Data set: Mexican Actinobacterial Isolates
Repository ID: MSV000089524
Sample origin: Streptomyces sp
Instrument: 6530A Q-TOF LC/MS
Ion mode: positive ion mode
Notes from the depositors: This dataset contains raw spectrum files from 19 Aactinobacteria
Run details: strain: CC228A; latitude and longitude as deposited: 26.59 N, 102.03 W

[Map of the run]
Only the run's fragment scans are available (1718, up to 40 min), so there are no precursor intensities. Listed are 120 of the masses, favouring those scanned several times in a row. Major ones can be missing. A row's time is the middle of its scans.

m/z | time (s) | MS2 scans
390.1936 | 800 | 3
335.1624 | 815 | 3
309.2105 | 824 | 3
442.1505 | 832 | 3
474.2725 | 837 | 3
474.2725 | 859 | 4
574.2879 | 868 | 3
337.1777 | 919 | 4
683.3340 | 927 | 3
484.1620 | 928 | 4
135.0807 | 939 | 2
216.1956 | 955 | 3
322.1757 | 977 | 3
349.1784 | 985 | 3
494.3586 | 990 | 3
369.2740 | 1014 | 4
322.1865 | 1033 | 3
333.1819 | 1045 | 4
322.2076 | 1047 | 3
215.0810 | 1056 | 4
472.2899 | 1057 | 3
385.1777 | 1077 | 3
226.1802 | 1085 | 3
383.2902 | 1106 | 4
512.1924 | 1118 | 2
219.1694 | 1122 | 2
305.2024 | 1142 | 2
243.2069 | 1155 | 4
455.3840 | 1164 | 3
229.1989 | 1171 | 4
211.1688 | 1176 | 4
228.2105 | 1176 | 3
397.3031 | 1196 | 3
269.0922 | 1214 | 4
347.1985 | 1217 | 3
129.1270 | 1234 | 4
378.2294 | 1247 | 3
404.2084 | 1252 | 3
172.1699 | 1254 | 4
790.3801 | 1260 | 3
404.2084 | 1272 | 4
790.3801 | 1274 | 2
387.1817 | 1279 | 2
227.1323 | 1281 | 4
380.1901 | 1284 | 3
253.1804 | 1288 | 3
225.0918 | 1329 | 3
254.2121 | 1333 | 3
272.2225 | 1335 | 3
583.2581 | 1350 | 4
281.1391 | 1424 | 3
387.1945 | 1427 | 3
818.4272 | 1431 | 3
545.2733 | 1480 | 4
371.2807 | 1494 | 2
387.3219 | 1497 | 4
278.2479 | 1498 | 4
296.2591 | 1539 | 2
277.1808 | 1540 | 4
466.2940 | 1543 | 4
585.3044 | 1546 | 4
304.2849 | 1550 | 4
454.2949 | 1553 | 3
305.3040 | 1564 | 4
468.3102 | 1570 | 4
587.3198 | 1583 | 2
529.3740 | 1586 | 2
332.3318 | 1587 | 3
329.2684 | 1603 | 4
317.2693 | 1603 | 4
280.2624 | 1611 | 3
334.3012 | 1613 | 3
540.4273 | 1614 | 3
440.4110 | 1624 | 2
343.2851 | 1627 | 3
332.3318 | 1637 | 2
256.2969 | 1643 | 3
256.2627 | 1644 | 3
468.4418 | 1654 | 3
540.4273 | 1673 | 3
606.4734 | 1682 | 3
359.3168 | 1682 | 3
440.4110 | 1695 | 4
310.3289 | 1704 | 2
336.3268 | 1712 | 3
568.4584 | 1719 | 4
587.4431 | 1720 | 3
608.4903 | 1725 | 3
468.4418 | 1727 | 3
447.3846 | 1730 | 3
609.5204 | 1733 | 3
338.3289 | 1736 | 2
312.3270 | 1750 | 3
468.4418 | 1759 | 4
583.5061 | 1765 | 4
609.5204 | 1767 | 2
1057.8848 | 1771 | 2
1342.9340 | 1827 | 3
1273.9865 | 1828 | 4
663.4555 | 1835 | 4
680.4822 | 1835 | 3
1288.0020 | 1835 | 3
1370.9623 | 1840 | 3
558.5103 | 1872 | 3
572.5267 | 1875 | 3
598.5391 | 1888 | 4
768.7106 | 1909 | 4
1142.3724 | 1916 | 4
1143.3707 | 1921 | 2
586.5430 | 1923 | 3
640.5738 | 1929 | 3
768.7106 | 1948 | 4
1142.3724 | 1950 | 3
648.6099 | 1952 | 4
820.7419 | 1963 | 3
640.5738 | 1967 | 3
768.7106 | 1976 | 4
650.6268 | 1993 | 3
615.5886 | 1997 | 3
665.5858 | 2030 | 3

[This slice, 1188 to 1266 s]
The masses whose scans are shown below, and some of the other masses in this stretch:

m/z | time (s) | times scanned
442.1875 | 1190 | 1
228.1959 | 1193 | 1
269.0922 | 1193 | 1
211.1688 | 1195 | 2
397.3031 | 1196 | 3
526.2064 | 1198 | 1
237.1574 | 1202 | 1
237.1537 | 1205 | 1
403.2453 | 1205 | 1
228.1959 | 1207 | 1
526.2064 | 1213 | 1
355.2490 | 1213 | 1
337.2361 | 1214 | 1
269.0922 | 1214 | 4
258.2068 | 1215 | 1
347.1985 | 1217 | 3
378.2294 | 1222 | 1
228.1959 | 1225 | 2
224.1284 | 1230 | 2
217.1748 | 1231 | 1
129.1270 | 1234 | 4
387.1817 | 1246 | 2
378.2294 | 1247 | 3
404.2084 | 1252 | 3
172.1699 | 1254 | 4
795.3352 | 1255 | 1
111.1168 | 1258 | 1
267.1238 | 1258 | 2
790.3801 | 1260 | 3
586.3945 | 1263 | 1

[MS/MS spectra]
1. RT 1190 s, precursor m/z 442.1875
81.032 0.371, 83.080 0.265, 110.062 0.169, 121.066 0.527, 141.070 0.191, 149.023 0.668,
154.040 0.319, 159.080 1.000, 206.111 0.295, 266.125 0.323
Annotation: Candidate ion formulas, none certain: C24H28NO7+, score 0.67. Assuming C24H28NO7+: assigned ions: 266.125 C10H20NO7+, 159.080 C11H11O+, 149.023 C8H5O3+, 141.070 C11H9+, 121.066 C8H9O+, 110.062 C6H8NO+, 81.032 C5H5O+.

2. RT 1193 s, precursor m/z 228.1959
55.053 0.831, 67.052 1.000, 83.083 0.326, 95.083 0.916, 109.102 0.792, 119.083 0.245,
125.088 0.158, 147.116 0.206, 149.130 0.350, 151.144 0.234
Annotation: The ion is C13H26NO2+. This ion alone may not settle the call. Much of the strong signal is not assigned to this ion.

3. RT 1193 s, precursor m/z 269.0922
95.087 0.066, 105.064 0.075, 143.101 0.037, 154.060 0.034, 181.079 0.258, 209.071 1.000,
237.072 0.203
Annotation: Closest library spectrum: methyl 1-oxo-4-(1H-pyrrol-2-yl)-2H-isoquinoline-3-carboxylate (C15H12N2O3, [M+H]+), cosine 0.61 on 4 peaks; too weak to name it. Precursor loses C2H4O2 to 209.071. By mass alone: 95.087 C7H11+.

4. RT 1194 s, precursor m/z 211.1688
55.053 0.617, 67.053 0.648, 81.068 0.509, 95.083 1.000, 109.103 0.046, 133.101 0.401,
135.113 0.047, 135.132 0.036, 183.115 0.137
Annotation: The ion is C13H23O2+. This scan alone may not settle the call.
Peaks: 133.101 C10H13+; 109.103 C8H13+ (C5H10O2 lost); 67.053 C5H7+ (C8H16O2 lost); 55.053 C4H7+ (C9H16O2 lost)

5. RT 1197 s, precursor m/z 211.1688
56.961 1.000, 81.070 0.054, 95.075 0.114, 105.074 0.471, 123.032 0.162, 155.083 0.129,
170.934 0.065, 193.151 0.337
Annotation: The ion is C13H23O2+. This scan alone may not settle the call. Much of the strong signal is not assigned to this ion.

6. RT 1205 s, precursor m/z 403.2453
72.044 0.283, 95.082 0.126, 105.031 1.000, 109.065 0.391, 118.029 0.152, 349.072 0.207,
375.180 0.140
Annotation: Candidate ion formulas, none certain: C19H35N2O7+, score 0.22. By mass alone: 72.044 C3H6NO+.

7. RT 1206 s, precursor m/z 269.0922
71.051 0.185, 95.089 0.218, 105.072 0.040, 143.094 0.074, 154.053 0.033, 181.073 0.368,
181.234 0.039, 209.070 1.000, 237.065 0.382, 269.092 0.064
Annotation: Likely formula C15H12N2O3 ([M+H]+, ion C15H13N2O3+).
Peaks: 269.092 precursor; 237.065 C14H9N2O2+ (CH4O lost); 209.070 C13H9N2O+ (C2H4O2 lost); 71.051 C4H7O+ (C11H6N2O2 lost)

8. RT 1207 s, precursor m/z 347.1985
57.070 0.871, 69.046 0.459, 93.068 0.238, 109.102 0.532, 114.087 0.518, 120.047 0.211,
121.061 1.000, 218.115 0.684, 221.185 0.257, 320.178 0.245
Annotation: By mass alone: 69.046 C3H5N2+, 57.070 C4H9+.

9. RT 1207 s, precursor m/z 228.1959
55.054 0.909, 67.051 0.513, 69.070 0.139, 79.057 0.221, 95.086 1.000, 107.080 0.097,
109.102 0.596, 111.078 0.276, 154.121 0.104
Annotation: The ion is C13H26NO2+.
Peaks: 154.121 C9H16NO+ (C4H10O lost); 109.102 C8H13+ (C5H13NO2 lost); 95.086 C7H11+ (C6H15NO2 lost); 69.070 C5H9+ (C8H17NO2 lost); 55.054 C4H7+ (C9H19NO2 lost)

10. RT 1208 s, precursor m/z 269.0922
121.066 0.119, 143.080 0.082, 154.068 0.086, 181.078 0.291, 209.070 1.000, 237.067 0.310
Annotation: Likely formula C15H12N2O3 ([M+H]+, ion C15H13N2O3+).
Peaks: 237.067 C14H9N2O2+ (CH4O lost); 209.070 C13H9N2O+ (C2H4O2 lost); 181.078 C12H9N2+ (C3H4O3 lost); 121.066 C8H9O+ (C7H4N2O2 lost)

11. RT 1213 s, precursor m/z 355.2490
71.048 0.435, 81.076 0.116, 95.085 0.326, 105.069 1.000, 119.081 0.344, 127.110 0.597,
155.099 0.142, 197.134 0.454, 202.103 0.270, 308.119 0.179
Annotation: Candidate ion formulas, none certain: C19H36N2O2P+, score 0.10.

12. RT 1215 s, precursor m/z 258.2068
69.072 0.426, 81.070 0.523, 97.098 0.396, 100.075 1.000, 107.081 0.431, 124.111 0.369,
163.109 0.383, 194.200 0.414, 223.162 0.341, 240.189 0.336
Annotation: Ion formula probably C14H28NO3+. Much of the strong signal is not assigned to this ion.

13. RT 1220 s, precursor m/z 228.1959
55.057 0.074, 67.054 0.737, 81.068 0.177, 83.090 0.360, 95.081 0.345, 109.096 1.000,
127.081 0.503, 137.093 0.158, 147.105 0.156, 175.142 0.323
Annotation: Ion formula probably C13H26NO2+. Much of the strong signal is not assigned to this ion.

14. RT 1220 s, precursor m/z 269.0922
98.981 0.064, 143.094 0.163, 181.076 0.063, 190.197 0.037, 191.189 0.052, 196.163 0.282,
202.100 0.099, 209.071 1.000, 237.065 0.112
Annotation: Likely formula C15H12N2O3 ([M+H]+, ion C15H13N2O3+).
Peaks: 237.065 C14H9N2O2+ (CH4O lost); 209.071 C13H9N2O+ (C2H4O2 lost); 181.076 C12H9N2+ (C3H4O3 lost)

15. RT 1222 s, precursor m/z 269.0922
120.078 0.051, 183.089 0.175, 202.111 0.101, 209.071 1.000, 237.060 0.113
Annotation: Likely formula C15H12N2O3 ([M+H]+, ion C15H13N2O3+). This scan alone may not settle the call.
Peaks: 209.071 C13H9N2O+ (C2H4O2 lost)

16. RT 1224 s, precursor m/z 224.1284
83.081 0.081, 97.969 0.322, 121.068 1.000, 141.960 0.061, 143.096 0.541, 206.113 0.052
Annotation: Ion formula probably C12H18NO3+. Much of the strong signal is not assigned to this ion.

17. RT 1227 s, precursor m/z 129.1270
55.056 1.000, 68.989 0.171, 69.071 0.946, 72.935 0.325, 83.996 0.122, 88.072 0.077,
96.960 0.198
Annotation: Likely formula C8H16O ([M+H]+, ion C8H17O+). This scan alone may not settle the call.
Peaks: 69.071 C5H9+ (C3H8O lost); 55.056 C4H7+ (C4H10O lost)
Candidates for C8H16O [M+H]+, with the chance of each: Octanal, CCCCCCCC=O (16%); 2-Ethylhexanal, CCCCC(C=O)CC (4%); 2-methyl-3-heptanone, CCCCC(=O)C(C)C (4%); 2-Octanone, CCCCCCC(C)=O (3%); 6-Methylheptan-2-one, CC(=O)CCCC(C)C (3%); none of these (70%)

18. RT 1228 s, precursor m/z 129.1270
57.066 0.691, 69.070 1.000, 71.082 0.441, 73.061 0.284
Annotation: Likely formula C8H16O ([M+H]+, ion C8H17O+). Much of the strong signal is not assigned to this ion.

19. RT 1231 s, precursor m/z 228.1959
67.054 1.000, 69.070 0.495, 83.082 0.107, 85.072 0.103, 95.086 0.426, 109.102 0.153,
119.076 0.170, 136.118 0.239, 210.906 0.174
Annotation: The ion is C13H26NO2+.
Peaks: 109.102 C8H13+ (C5H13NO2 lost); 95.086 C7H11+ (C6H15NO2 lost); 69.070 C5H9+ (C8H17NO2 lost); 67.054 C5H7+ (C8H19NO2 lost)

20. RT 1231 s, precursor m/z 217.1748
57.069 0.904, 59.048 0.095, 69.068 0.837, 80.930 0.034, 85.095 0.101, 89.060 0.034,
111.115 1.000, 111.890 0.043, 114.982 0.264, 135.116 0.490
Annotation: By mass alone: 57.069 C4H9+.

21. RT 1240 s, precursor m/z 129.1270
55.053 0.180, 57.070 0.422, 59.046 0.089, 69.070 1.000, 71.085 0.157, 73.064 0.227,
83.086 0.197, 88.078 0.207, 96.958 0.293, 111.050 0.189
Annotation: Likely formula C8H16O ([M+H]+, ion C8H17O+).
Peaks: 83.086 C6H11+ (C2H6O lost); 73.064 C4H9O+ (C4H8 lost); 71.085 C5H11+ (C3H6O lost); 69.070 C5H9+ (C3H8O lost); 57.070 C4H9+ (C4H8O lost); 55.053 C4H7+ (C4H10O lost)
Candidates for C8H16O [M+H]+, with the chance of each: Octanal, CCCCCCCC=O (49%); 2-Ethylhexanal, CCCCC(C=O)CC (14%); CC(C)=CCCC(C)O (7%); none of these (30%)

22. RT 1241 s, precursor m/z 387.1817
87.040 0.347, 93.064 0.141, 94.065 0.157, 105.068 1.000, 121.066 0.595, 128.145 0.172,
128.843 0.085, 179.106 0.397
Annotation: Likely formula C22H26O6 ([M+H]+, ion C22H27O6+).
Peaks: 179.106 C11H15O2+; 121.066 C8H9O+; 105.068 C8H9+
Candidates for C22H26O6 [M+H]+, with the chance of each: Cc1ccc(C2OC3COC(c4ccc(C)cc4)OC3C(C(O)CO)O2)cc1 (46%); Cc1cccc(C2OC3COC(c4cccc(C)c4)OC3C(C(O)CO)O2)c1 (3%); none of these (51%)

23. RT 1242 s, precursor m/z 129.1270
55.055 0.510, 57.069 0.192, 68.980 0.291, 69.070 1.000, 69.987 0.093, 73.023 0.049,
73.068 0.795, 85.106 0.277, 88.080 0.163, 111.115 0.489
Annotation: Likely formula C8H16O ([M+H]+, ion C8H17O+). This scan alone may not settle the call.
Peaks: 111.115 C8H15+ (H2O lost); 69.070 C5H9+ (C3H8O lost); 57.069 C4H9+ (C4H8O lost); 55.055 C4H7+ (C4H10O lost)
Candidates for C8H16O [M+H]+, with the chance of each: Octanal, CCCCCCCC=O (44%); 2-Ethylhexanal, CCCCC(C=O)CC (13%); CC(C)=CCCC(C)O (6%); none of these (37%)

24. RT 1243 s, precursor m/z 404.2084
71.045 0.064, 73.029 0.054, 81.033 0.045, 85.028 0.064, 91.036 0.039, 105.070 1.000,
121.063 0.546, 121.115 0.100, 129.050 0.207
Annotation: Likely formula C22H26O6 ([M+NH4]+, ion C22H30NO6+).
Peaks: 121.063 C8H9O+; 105.070 C8H9+; 85.028 C4H5O2+; 81.033 C5H5O+; 73.029 C3H5O2+
Candidates for C22H26O6 [M+NH4]+, with the chance of each: Cc1ccc(C2OC3COC(c4ccc(C)cc4)OC3C(C(O)CO)O2)cc1 (28%); Cc1ccc(C2OCC(C(O)C(O)C3COC(c4ccc(C)cc4)O3)O2)cc1 (9%); Cc1ccccc1C1OC2COC(c3ccccc3C)OC2C(C(O)CO)O1 (4%); Cc1ccc(C2OCC(C3OC(c4ccc(C)cc4)OC3C(O)CO)O2)cc1 (3%); none of these (56%)

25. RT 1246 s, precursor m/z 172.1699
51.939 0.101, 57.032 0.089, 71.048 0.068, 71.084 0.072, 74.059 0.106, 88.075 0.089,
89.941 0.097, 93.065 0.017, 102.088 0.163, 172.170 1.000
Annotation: Likely formula C10H21NO ([M+H]+, ion C10H22NO+).
Peaks: 172.170 precursor; 88.075 C4H10NO+ (C6H12 lost); 74.059 C3H8NO+ (C7H14 lost); 71.084 C5H11+ (C5H11NO lost); 71.048 C4H7O+ (C6H15N lost); 57.032 C3H5O+ (C7H17N lost)
Candidates for C10H21NO [M+H]+, with the chance of each: Decanamide, CCCCCCCCCC(N)=O (20%); N-octylacetamide, CCCCCCCCNC(C)=O (3%); none of these (77%)

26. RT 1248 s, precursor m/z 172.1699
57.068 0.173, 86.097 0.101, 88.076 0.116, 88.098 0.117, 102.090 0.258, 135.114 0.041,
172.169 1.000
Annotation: Likely formula C10H21NO ([M+H]+, ion C10H22NO+).
Peaks: 172.169 precursor; 102.090 C5H12NO+ (C5H10 lost); 88.076 C4H10NO+ (C6H12 lost); 86.097 C5H12N+ (C5H10O lost)
Candidates for C10H21NO [M+H]+, with the chance of each: Decanamide, CCCCCCCCCC(N)=O (26%); none of these (74%)

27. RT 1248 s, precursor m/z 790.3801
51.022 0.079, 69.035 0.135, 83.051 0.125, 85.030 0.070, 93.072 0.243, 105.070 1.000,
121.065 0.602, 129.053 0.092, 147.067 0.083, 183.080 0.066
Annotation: Likely formula C22H26O6 ([2M+NH4]+, ion C44H56NO12+). This ion alone may not settle the call.
Peaks: 183.080 C13H11O+; 129.053 C6H9O3+; 121.065 C8H9O+; 105.070 C8H9+; 93.072 C7H9+; 85.030 C4H5O2+; 83.051 C5H7O+; 69.035 C4H5O+; 51.022 C4H3+

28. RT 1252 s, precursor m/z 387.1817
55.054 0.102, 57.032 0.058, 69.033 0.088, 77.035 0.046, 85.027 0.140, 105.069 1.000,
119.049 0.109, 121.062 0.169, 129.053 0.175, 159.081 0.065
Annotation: Likely formula C22H26O6 ([M+H]+, ion C22H27O6+).
Peaks: 159.081 C11H11O+; 129.053 C6H9O3+; 119.049 C8H7O+; 105.069 C8H9+; 85.027 C4H5O2+; 69.033 C4H5O+; 57.032 C3H5O+; 55.054 C4H7+
Candidates for C22H26O6 [M+H]+, with the chance of each: Cc1ccc(C2OC3COC(c4ccc(C)cc4)OC3C(C(O)CO)O2)cc1 (48%); Cc1ccccc1C1OC2COC(c3ccccc3C)OC2C(C(O)CO)O1 (4%); Cc1ccc(COC2OC3COC(c4ccc(C)cc4)OC3C(O)C2O)cc1 (4%); Cc1ccc(C2OCC(C(O)C(O)C3COC(c4ccc(C)cc4)O3)O2)cc1 (4%); Cc1ccc(C2OCC(C3OC(c4ccc(C)cc4)OC3C(O)CO)O2)cc1 (3%); none of these (37%)

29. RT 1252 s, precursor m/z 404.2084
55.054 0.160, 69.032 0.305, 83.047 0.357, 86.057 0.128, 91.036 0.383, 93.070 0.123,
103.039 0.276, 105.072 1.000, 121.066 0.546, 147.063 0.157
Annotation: Ion formula probably C22H30NO6+. This ion alone may not settle the call. Much of the strong signal is not assigned to this ion.

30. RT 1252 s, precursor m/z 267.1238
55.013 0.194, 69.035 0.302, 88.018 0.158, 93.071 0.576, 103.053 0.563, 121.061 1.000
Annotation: Ion formula probably C14H19O5+. This scan alone may not settle the call.
Peaks: 103.053 C8H7+ (C6H12O5 lost); 93.071 C7H9+ (C7H10O5 lost); 69.035 C4H5O+ (C10H14O4 lost)

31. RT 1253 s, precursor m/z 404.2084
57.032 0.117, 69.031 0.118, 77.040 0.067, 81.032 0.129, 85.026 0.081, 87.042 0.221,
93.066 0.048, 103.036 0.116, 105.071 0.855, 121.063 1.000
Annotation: Likely formula C22H26O6 ([M+NH4]+, ion C22H30NO6+).
Peaks: 121.063 C8H9O+; 105.071 C8H9+; 81.032 C5H5O+; 77.040 C6H5+; 57.032 C3H5O+
Candidates for C22H26O6 [M+NH4]+, with the chance of each: Cc1ccc(C2OC3COC(c4ccc(C)cc4)OC3C(C(O)CO)O2)cc1 (28%); Cc1ccc(C2OCC(C(O)C(O)C3COC(c4ccc(C)cc4)O3)O2)cc1 (9%); Cc1ccccc1C1OC2COC(c3ccccc3C)OC2C(C(O)CO)O1 (4%); Cc1ccc(C2OCC(C3OC(c4ccc(C)cc4)OC3C(O)CO)O2)cc1 (3%); none of these (56%)

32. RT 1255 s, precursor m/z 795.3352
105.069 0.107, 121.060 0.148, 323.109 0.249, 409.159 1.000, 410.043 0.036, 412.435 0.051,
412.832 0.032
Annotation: This mass peaks at the same time as that of scan 24, and the two masses fit one molecule, C22H26O6, as [M+NH4]+ there and [2M+Na]+ here. That would make the ion C44H52NaO12+.

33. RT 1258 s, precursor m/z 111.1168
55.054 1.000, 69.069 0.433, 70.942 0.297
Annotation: The ion is C8H15+.
Peaks: 69.069 C5H9+ (C3H6 lost); 55.054 C4H7+ (C4H8 lost)

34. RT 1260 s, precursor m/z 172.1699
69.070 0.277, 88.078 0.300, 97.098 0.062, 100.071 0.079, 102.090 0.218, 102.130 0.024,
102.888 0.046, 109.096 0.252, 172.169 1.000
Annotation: Likely formula C10H21NO ([M+H]+, ion C10H22NO+).

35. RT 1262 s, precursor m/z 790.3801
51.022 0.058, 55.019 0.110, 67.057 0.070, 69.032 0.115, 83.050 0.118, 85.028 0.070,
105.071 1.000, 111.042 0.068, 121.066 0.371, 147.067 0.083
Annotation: Likely formula C22H26O6 ([2M+NH4]+, ion C44H56NO12+). This ion alone may not settle the call.
Peaks: 147.067 C6H11O4+; 121.066 C8H9O+; 111.042 C6H7O2+; 105.071 C8H9+; 85.028 C4H5O2+; 83.050 C5H7O+; 69.032 C4H5O+; 55.019 C3H3O+; 51.022 C4H3+

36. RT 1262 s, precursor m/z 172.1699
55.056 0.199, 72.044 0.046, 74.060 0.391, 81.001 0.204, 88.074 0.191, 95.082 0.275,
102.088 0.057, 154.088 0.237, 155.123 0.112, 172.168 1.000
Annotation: Tentatively Decanamide, CCCCCCCCCC(N)=O (C10H21NO, [M+H]+).

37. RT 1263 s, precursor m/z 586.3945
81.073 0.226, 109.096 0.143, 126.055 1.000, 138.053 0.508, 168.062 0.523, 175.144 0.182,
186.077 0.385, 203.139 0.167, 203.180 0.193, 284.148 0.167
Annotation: Unassigned.

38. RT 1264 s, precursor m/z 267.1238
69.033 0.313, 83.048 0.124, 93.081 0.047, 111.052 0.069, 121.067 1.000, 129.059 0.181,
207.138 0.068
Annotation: Ion formula probably C14H19O5+. Much of the strong signal is not assigned to this ion.

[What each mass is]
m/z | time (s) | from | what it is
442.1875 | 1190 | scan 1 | no label
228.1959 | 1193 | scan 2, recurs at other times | probably C13H26NO2+ (the spectrum may be mixed) (perhaps background, or a peak's tail)
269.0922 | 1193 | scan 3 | no label
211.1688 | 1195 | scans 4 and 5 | probably C13H23O2+
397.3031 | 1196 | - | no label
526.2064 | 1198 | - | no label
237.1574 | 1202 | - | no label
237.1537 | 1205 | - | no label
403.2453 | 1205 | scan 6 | no label
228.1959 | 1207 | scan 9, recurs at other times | C13H26NO2+ (perhaps background, or a peak's tail)
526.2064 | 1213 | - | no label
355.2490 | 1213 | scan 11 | no label
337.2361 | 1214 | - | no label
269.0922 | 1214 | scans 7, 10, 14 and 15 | probably C15H12N2O3 [M+H]+
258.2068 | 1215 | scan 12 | tentatively C14H28NO3+ (the spectrum may be mixed)
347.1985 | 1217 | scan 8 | no label
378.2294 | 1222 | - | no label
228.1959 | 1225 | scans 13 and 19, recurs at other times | tentatively C13H26NO2+ (the spectrum may be mixed) (perhaps background, or a peak's tail)
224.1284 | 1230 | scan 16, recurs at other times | tentatively C12H18NO3+ (the spectrum may be mixed) (perhaps background, or a peak's tail)
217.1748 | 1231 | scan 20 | no label
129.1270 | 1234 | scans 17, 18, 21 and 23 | probably C8H16O [M+H]+
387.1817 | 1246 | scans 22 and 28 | probably C22H26O6 [M+H]+
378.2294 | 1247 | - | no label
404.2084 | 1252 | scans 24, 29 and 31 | probably C22H26O6 [M+NH4]+
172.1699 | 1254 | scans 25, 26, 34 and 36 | tentatively Decanamide, C10H21NO [M+H]+
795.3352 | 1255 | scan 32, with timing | probably [2M+Na]+ of the molecule that gives 404.2084 (C22H26O6)
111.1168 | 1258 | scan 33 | C8H15+
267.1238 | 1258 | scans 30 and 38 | tentatively C14H19O5+
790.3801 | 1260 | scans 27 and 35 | probably C22H26O6 [2M+NH4]+
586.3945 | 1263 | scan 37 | no label

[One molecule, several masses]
- At 1252 s, 2 masses probably come from one molecule, C22H26O6: 404.2084 [M+NH4]+ and 795.3352 [2M+Na]+.